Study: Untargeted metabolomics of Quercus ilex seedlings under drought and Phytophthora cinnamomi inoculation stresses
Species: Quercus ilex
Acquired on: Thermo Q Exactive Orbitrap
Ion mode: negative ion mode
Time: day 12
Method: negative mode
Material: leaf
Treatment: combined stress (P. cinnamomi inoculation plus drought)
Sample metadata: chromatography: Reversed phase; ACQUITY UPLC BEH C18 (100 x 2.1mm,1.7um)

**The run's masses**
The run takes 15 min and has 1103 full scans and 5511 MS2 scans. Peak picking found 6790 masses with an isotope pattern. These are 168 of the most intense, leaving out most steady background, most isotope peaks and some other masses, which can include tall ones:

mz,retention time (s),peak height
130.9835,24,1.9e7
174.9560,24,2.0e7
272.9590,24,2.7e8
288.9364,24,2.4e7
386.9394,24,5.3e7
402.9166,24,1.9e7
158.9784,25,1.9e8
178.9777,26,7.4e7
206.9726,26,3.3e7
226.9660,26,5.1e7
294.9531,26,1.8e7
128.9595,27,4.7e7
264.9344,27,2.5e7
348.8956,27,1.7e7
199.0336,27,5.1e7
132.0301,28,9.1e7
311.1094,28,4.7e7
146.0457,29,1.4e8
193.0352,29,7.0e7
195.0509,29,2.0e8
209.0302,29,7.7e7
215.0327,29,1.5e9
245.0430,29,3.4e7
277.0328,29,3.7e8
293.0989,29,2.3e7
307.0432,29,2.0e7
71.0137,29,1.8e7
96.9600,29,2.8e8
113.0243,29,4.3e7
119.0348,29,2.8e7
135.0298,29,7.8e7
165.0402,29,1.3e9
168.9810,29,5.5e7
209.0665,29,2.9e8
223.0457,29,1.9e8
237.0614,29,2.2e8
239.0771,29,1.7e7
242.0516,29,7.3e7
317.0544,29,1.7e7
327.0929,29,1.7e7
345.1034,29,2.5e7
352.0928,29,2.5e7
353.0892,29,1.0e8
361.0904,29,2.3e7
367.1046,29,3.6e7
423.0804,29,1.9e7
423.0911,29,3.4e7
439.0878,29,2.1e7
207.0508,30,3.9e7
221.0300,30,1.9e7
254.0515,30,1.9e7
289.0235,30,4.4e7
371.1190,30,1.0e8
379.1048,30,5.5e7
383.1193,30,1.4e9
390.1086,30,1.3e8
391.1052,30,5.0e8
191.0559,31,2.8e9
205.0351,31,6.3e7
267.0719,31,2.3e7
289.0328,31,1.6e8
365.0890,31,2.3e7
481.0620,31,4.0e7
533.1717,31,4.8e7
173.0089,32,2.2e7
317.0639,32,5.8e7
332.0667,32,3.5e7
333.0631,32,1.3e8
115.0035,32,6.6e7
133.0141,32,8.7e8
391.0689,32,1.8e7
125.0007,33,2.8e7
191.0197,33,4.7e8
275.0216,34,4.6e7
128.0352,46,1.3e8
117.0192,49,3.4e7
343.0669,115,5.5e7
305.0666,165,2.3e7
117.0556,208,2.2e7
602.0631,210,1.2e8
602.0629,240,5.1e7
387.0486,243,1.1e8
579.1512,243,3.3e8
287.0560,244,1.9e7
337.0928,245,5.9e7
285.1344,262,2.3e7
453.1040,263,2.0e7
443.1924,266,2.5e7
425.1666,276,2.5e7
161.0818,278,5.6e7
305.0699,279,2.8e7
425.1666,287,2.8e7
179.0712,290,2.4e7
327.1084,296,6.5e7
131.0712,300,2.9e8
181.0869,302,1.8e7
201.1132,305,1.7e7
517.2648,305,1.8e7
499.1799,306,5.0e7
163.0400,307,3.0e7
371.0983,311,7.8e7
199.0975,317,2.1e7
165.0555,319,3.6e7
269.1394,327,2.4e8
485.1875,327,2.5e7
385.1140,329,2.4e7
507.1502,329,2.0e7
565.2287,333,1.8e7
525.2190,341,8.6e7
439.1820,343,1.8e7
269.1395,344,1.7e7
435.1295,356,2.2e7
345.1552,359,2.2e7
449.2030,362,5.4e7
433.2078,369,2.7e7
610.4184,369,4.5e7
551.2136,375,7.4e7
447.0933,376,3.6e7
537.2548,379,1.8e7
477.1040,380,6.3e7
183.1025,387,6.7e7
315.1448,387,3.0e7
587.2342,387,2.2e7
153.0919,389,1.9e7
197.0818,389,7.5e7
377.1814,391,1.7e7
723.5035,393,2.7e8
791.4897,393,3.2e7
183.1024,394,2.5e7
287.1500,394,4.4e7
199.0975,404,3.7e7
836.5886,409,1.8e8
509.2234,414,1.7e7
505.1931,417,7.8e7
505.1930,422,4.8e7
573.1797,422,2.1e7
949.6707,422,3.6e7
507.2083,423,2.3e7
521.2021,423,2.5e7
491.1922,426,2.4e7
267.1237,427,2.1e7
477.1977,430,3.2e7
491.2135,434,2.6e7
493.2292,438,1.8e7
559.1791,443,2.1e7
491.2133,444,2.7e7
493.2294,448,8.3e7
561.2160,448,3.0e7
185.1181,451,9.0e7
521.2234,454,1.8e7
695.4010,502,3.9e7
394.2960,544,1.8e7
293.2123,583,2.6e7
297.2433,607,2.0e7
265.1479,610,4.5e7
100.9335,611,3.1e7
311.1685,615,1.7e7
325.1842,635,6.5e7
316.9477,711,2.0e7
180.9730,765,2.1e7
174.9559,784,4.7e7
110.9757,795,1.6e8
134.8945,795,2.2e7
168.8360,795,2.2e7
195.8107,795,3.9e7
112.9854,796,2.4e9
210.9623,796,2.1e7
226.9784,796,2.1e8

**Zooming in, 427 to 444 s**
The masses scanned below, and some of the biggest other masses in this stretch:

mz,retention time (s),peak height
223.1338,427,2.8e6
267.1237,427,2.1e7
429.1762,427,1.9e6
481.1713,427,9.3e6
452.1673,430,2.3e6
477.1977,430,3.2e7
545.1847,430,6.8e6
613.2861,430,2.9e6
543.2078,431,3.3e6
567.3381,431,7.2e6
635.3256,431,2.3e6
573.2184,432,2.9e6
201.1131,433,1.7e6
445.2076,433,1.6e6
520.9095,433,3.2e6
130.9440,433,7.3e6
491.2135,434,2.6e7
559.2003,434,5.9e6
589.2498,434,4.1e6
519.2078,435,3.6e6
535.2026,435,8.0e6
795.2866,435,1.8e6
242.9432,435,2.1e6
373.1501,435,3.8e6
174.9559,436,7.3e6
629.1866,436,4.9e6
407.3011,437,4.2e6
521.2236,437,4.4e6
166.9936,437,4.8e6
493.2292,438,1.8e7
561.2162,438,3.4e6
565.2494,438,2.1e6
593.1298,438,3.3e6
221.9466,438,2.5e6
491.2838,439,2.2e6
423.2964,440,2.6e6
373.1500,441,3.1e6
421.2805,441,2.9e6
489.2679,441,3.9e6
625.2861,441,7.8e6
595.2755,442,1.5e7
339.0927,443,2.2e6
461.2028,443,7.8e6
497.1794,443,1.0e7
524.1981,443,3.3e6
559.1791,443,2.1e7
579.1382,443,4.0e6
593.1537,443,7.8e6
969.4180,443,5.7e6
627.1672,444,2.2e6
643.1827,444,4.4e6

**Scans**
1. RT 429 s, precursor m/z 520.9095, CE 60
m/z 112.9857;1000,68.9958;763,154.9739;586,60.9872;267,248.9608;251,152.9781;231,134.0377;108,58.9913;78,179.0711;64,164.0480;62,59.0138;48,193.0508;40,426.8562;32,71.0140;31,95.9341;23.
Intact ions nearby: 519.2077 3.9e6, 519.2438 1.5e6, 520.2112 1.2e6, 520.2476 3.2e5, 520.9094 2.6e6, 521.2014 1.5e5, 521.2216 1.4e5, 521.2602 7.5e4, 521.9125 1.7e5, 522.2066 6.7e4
Reads as inorganic or metal-containing ion.

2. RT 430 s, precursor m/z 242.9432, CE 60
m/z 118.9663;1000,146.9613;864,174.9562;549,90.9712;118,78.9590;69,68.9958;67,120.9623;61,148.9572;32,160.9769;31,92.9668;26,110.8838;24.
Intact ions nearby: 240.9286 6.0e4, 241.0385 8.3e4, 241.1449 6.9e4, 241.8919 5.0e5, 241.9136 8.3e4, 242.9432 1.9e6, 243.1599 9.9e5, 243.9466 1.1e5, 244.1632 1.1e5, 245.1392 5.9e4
Reads as inorganic or metal-containing ion.

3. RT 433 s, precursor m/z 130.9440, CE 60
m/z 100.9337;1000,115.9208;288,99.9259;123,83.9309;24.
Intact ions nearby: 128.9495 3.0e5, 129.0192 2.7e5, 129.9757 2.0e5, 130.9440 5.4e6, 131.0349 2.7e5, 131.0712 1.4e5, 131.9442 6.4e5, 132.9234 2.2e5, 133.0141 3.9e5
Reads as inorganic or metal-containing ion.

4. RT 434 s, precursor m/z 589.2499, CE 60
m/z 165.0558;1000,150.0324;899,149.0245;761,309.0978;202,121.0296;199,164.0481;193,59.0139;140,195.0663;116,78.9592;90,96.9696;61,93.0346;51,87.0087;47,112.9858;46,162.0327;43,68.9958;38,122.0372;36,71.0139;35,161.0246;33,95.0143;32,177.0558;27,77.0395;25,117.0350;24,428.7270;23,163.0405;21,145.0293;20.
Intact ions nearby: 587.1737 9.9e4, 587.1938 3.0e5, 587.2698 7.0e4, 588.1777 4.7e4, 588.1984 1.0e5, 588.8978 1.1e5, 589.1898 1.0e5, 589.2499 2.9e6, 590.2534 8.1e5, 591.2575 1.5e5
Best ion formula, uncertain: C27H41O14-.
Peak assignments:
  59.0139 = C2H3O2-
  87.0087 = C3H3O3-
  93.0346 = C6H5O-
  121.0296 = C7H5O2-
  149.0245 = C8H5O3-
  150.0324 = C8H6O3-•
  164.0481 = C9H8O3-•
  165.0558 = C9H9O3-
  195.0663 = C10H11O4-
  309.0978 = C15H17O7-

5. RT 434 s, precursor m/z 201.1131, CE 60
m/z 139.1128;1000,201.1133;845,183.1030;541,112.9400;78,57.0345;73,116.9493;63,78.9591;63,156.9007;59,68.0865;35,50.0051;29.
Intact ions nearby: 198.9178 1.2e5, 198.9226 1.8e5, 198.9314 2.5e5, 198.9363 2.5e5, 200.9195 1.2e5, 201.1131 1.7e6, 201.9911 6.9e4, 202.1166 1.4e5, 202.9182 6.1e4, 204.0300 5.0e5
Ion formula C10H17O4-; adduct and structure open. Another ion of the same compound would help confirm this.
Peak assignments:
  57.0345 = C3H5O-
  139.1128 = C9H15O-
  183.1030 = C10H15O3-
  201.1133 = C10H17O4- (precursor)

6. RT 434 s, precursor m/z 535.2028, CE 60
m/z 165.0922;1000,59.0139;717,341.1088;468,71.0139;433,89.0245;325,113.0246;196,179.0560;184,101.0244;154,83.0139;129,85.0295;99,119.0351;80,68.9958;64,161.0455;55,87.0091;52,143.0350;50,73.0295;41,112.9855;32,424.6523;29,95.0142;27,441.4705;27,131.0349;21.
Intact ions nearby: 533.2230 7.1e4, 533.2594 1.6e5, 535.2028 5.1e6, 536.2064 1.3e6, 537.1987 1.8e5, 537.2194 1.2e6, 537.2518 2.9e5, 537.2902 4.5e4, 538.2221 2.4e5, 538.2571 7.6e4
Ion C23H35O14-, likely [M+HCOO]- of C22H34O12; structure open.
Peak assignments:
  59.0139 = C2H3O2-
  71.0139 = C3H3O2-
  73.0295 = C3H5O2-
  83.0139 = C4H3O2-
  85.0295 = C4H5O2-
  87.0091 = C3H3O3-
  89.0245 = C3H5O3-
  101.0244 = C4H5O3-
  113.0246 = C5H5O3-
  119.0351 = C4H7O4-
  143.0350 = C6H7O4-
  161.0455 = C6H9O5-
  165.0922 = C10H13O2-
  179.0560 = C6H11O6-
  341.1088 = C12H21O11-

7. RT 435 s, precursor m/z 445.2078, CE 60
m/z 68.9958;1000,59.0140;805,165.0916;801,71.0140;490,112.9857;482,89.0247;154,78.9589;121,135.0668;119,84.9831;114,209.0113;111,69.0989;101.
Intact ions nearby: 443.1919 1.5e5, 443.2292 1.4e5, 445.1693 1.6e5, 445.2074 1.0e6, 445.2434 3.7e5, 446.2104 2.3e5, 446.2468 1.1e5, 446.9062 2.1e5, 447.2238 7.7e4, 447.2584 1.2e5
Ion formula C21H33O10-; adduct and structure open.
Peak assignments:
  59.0140 = C2H3O2-
  71.0140 = C3H3O2-
  89.0247 = C3H5O3-
  135.0668 = C5H11O4-
  165.0916 = C10H13O2-

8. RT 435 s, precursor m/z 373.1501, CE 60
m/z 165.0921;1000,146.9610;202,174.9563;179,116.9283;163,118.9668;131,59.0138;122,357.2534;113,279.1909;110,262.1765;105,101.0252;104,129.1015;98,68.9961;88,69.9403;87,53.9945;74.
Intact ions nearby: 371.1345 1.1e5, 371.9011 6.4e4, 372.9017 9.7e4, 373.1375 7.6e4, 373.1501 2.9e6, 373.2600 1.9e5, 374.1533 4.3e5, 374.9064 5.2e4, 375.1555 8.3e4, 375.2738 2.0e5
Best ion formula, uncertain: C17H25O9-.
Peak assignments:
  59.0138 = C2H3O2-
  101.0252 = C4H5O3-
  165.0921 = C10H13O2-
Candidates for C16H24O7 [M+HCOO]-, with the chance of each:
  Perilloside B, C=C(C)C1CC=C(C(=O)OC2OC(CO)C(O)C(O)C2O)CC1 (10%)
  Xylaroside B, CCCc1cccc(OC2OC(CO)C(O)C(O)C2O)c1CO (5%)
  none of these (85%)

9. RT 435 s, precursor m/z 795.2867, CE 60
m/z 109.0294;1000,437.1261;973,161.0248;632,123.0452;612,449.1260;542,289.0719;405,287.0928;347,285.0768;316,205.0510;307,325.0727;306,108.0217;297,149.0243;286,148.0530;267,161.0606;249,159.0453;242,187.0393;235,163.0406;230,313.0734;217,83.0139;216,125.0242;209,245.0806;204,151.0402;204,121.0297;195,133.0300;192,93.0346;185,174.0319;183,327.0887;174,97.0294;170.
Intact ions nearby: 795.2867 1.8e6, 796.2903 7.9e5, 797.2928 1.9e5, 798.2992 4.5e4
Low-mass fragments fit 125.0242 C6H5O3-, 123.0452 C7H7O2-, 109.0294 C6H5O2-, 97.0294 C5H5O2-, 93.0346 C6H5O-, 83.0139 C4H3O2-. Commonly read as 93.0346 (phenolate), though other structures fit.

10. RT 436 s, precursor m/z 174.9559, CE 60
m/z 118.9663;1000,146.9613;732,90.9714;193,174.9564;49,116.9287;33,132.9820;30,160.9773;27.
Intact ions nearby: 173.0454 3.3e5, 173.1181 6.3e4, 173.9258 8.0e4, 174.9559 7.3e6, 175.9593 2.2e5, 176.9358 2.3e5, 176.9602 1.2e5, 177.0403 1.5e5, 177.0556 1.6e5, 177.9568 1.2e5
Reads as calcium adduct ion (CaC3H3O6-).

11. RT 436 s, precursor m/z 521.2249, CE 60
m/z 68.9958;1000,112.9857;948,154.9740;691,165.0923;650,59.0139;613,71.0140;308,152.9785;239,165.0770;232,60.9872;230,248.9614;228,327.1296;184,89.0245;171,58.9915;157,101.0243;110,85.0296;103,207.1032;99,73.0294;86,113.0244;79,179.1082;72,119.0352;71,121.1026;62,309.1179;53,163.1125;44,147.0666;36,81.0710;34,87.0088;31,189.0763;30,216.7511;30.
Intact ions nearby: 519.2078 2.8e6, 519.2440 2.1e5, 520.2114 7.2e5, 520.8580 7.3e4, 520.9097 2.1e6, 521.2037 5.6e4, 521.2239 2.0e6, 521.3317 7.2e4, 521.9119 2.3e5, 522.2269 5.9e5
Ion formula C23H37O13-; adduct and structure open. Some main peaks are unassigned, so the spectrum may be mixed. The spectrum may be mixed.

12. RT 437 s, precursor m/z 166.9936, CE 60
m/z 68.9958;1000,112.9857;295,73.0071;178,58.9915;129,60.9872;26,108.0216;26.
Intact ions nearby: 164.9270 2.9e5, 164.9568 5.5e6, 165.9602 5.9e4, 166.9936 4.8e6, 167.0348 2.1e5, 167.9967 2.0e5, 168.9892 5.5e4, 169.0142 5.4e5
Likely Hexafluoro-2-propanol, OC(C(F)(F)F)C(F)(F)F (C3H2F6O, [M-H]-).
Peak assignments:
  68.9958 = CF3-
Candidates for C3H2F6O [M-H]-, with the chance of each:
  Hexafluoro-2-propanol, OC(C(F)(F)F)C(F)(F)F (72%)
  none of these (28%)

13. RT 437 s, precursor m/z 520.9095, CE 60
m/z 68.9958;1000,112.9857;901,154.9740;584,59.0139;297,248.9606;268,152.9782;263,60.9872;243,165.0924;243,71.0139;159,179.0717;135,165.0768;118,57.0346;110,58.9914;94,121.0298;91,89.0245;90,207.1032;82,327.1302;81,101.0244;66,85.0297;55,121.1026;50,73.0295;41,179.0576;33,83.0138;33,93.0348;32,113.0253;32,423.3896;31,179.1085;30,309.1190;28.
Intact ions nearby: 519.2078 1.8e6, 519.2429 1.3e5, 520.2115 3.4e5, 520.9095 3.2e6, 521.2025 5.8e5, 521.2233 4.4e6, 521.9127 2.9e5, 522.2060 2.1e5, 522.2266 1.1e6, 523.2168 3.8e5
Reads as inorganic or metal-containing ion. The spectrum may be mixed.

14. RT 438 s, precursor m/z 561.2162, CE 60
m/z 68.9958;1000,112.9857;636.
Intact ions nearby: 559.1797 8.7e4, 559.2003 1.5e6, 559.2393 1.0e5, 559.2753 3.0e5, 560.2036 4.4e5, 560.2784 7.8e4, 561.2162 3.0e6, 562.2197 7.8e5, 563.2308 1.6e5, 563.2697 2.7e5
Best ion formula, uncertain: C23H38NaO14-. Another ion of the same compound would help confirm this.
Peak assignments:
  68.9958 = CH2NaO2-
  112.9857 = C2H2NaO4-

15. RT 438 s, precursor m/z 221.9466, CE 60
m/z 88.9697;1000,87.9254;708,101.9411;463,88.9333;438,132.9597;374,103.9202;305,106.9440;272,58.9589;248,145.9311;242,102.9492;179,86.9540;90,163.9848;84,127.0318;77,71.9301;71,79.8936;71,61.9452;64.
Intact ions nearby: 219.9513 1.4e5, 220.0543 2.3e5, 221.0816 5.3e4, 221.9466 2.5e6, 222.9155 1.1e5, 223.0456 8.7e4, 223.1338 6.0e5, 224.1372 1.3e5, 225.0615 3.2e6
Reads as inorganic or metal-containing ion.

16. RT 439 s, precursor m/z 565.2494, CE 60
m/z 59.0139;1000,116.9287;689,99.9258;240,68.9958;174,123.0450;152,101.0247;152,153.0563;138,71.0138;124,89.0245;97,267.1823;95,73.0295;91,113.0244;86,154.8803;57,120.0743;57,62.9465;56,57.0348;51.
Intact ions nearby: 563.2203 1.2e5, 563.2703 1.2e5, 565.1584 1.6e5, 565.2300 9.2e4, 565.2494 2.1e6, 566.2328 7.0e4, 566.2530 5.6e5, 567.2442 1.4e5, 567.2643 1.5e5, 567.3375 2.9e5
Best ion formula, uncertain: C25H41O14-.
Peak assignments:
  57.0348 = C3H5O-
  59.0139 = C2H3O2-
  71.0138 = C3H3O2-
  73.0295 = C3H5O2-
  89.0245 = C3H5O3-
  101.0247 = C4H5O3-
  113.0244 = C5H5O3-
  123.0450 = C7H7O2-
  153.0563 = C8H9O3-
  267.1823 = C12H27O6-

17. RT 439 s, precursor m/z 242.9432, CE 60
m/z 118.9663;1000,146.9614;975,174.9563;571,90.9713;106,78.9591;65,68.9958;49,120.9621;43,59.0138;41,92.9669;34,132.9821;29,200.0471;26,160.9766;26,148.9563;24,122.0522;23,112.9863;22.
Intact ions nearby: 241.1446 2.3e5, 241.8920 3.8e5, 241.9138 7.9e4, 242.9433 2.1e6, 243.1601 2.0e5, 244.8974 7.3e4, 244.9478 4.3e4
Reads as inorganic or metal-containing ion.

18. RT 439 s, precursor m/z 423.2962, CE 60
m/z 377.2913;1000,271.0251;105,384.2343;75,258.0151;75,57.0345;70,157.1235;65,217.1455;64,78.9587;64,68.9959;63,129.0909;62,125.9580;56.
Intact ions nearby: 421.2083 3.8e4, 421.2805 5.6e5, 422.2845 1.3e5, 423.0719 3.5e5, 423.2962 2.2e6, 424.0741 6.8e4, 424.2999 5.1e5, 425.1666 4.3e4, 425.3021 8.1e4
Best ion formula, uncertain: C21H43O8-. This scan alone may not settle the call.
Peak assignments:
  57.0345 = C3H5O-
  157.1235 = C9H17O2-
  217.1455 = C11H21O4-
  377.2913 = C20H41O6-

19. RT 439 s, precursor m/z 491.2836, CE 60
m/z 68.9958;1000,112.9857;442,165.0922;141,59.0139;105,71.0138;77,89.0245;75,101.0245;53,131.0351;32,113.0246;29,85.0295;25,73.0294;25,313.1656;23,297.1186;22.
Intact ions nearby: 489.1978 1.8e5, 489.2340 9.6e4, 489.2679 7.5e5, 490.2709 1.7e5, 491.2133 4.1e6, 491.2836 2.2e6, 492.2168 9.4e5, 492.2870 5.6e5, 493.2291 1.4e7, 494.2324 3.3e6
Low-mass fragments fit 165.0922 C10H13O2-, 101.0245 C4H5O3-, 89.0245 C3H5O3-, 71.0138 C3H3O2-, 59.0139 C2H3O2-. The spectrum may be mixed.

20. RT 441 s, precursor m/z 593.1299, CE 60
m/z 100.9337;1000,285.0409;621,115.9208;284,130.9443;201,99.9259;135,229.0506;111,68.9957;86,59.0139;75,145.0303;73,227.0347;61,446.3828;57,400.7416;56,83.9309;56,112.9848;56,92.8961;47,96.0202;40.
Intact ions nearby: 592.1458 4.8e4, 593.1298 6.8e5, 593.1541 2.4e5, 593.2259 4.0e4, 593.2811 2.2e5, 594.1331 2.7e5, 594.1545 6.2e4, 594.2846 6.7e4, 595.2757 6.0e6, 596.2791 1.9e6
Best ion formula, uncertain: C30H25O13-. Some main peaks are unassigned, so the spectrum may be mixed.

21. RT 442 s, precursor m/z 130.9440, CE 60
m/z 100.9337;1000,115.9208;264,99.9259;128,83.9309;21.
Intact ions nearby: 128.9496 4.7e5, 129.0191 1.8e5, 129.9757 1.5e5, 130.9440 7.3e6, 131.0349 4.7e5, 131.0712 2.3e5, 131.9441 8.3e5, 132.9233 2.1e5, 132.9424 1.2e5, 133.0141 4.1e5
Reads as inorganic or metal-containing ion.

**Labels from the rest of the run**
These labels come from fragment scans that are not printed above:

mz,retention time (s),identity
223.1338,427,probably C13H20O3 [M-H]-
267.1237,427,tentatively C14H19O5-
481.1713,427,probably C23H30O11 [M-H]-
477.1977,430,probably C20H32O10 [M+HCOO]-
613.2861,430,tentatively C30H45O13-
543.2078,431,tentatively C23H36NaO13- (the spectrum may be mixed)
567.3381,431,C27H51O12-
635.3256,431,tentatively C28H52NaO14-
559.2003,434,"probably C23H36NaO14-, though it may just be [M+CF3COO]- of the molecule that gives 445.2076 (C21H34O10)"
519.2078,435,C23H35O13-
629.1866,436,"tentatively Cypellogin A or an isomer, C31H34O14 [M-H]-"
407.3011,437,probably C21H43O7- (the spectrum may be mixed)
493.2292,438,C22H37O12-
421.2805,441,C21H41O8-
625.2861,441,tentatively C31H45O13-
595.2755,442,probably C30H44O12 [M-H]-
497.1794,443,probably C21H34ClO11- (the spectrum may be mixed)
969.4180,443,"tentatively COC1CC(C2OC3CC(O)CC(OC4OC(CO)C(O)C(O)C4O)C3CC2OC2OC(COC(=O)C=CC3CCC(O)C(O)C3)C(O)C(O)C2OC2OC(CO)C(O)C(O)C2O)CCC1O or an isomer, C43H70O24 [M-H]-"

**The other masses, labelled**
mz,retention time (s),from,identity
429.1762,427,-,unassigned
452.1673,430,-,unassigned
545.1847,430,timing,probably [M+HCOO+HCOONa]- of the molecule that gives 477.1977 (C20H32O10)
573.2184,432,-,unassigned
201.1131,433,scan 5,probably C10H17O4-
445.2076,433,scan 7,"C21H33O10-, which with 491.2135 fits [M-H]- of C21H34O10"
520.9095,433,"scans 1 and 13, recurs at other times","probably an inorganic or metal-containing ion (perhaps background, or a peak's tail)"
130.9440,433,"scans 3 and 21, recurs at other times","probably an inorganic or metal-containing ion (perhaps background, or a peak's tail)"
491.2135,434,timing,probably [M+HCOO]- of the molecule that gives 445.2076 (C21H34O10)
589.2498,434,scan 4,tentatively C27H41O14-
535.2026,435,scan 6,probably C22H34O12 [M+HCOO]-
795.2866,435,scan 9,unassigned
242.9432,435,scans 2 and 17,probably an inorganic or metal-containing ion
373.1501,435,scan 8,tentatively C17H25O9-
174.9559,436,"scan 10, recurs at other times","probably a calcium adduct ion (perhaps background, or a peak's tail)"
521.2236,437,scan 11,probably C23H37O13- (the spectrum may be mixed)
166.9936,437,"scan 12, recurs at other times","likely Hexafluoro-2-propanol, C3H2F6O [M-H]- (perhaps background, or a peak's tail)"
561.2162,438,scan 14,tentatively C23H38NaO14-
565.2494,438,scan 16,tentatively C25H41O14-
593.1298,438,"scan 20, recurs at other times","tentatively C30H25O13- (the spectrum may be mixed) (perhaps background, or a peak's tail)"
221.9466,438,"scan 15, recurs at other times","probably an inorganic or metal-containing ion (perhaps background, or a peak's tail)"
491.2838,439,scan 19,unassigned
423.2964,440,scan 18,tentatively C21H43O8-
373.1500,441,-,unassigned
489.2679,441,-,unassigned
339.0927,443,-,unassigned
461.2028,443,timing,probably [M-H]- of the molecule that gives 497.1794 (C21H34O11)
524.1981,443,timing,probably [M+NO3]- of the molecule that gives 497.1794 (C21H34O11)
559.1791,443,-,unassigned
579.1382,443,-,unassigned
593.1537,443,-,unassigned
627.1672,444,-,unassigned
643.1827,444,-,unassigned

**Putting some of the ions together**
- At 430 s, 2 masses probably come from one molecule, C20H32O10: 477.1977 [M+HCOO]- and 545.1847 [M+HCOO+HCOONa]-.
- At 433 s, 2 masses probably come from one molecule, C21H34O10: 445.2076 [M-H]- and 491.2135 [M+HCOO]-.
- At 443 s, 3 masses probably come from one molecule, C21H34O11: 497.1794 [M+Cl]-, 461.2028 [M-H]- and 524.1981 [M+NO3]-.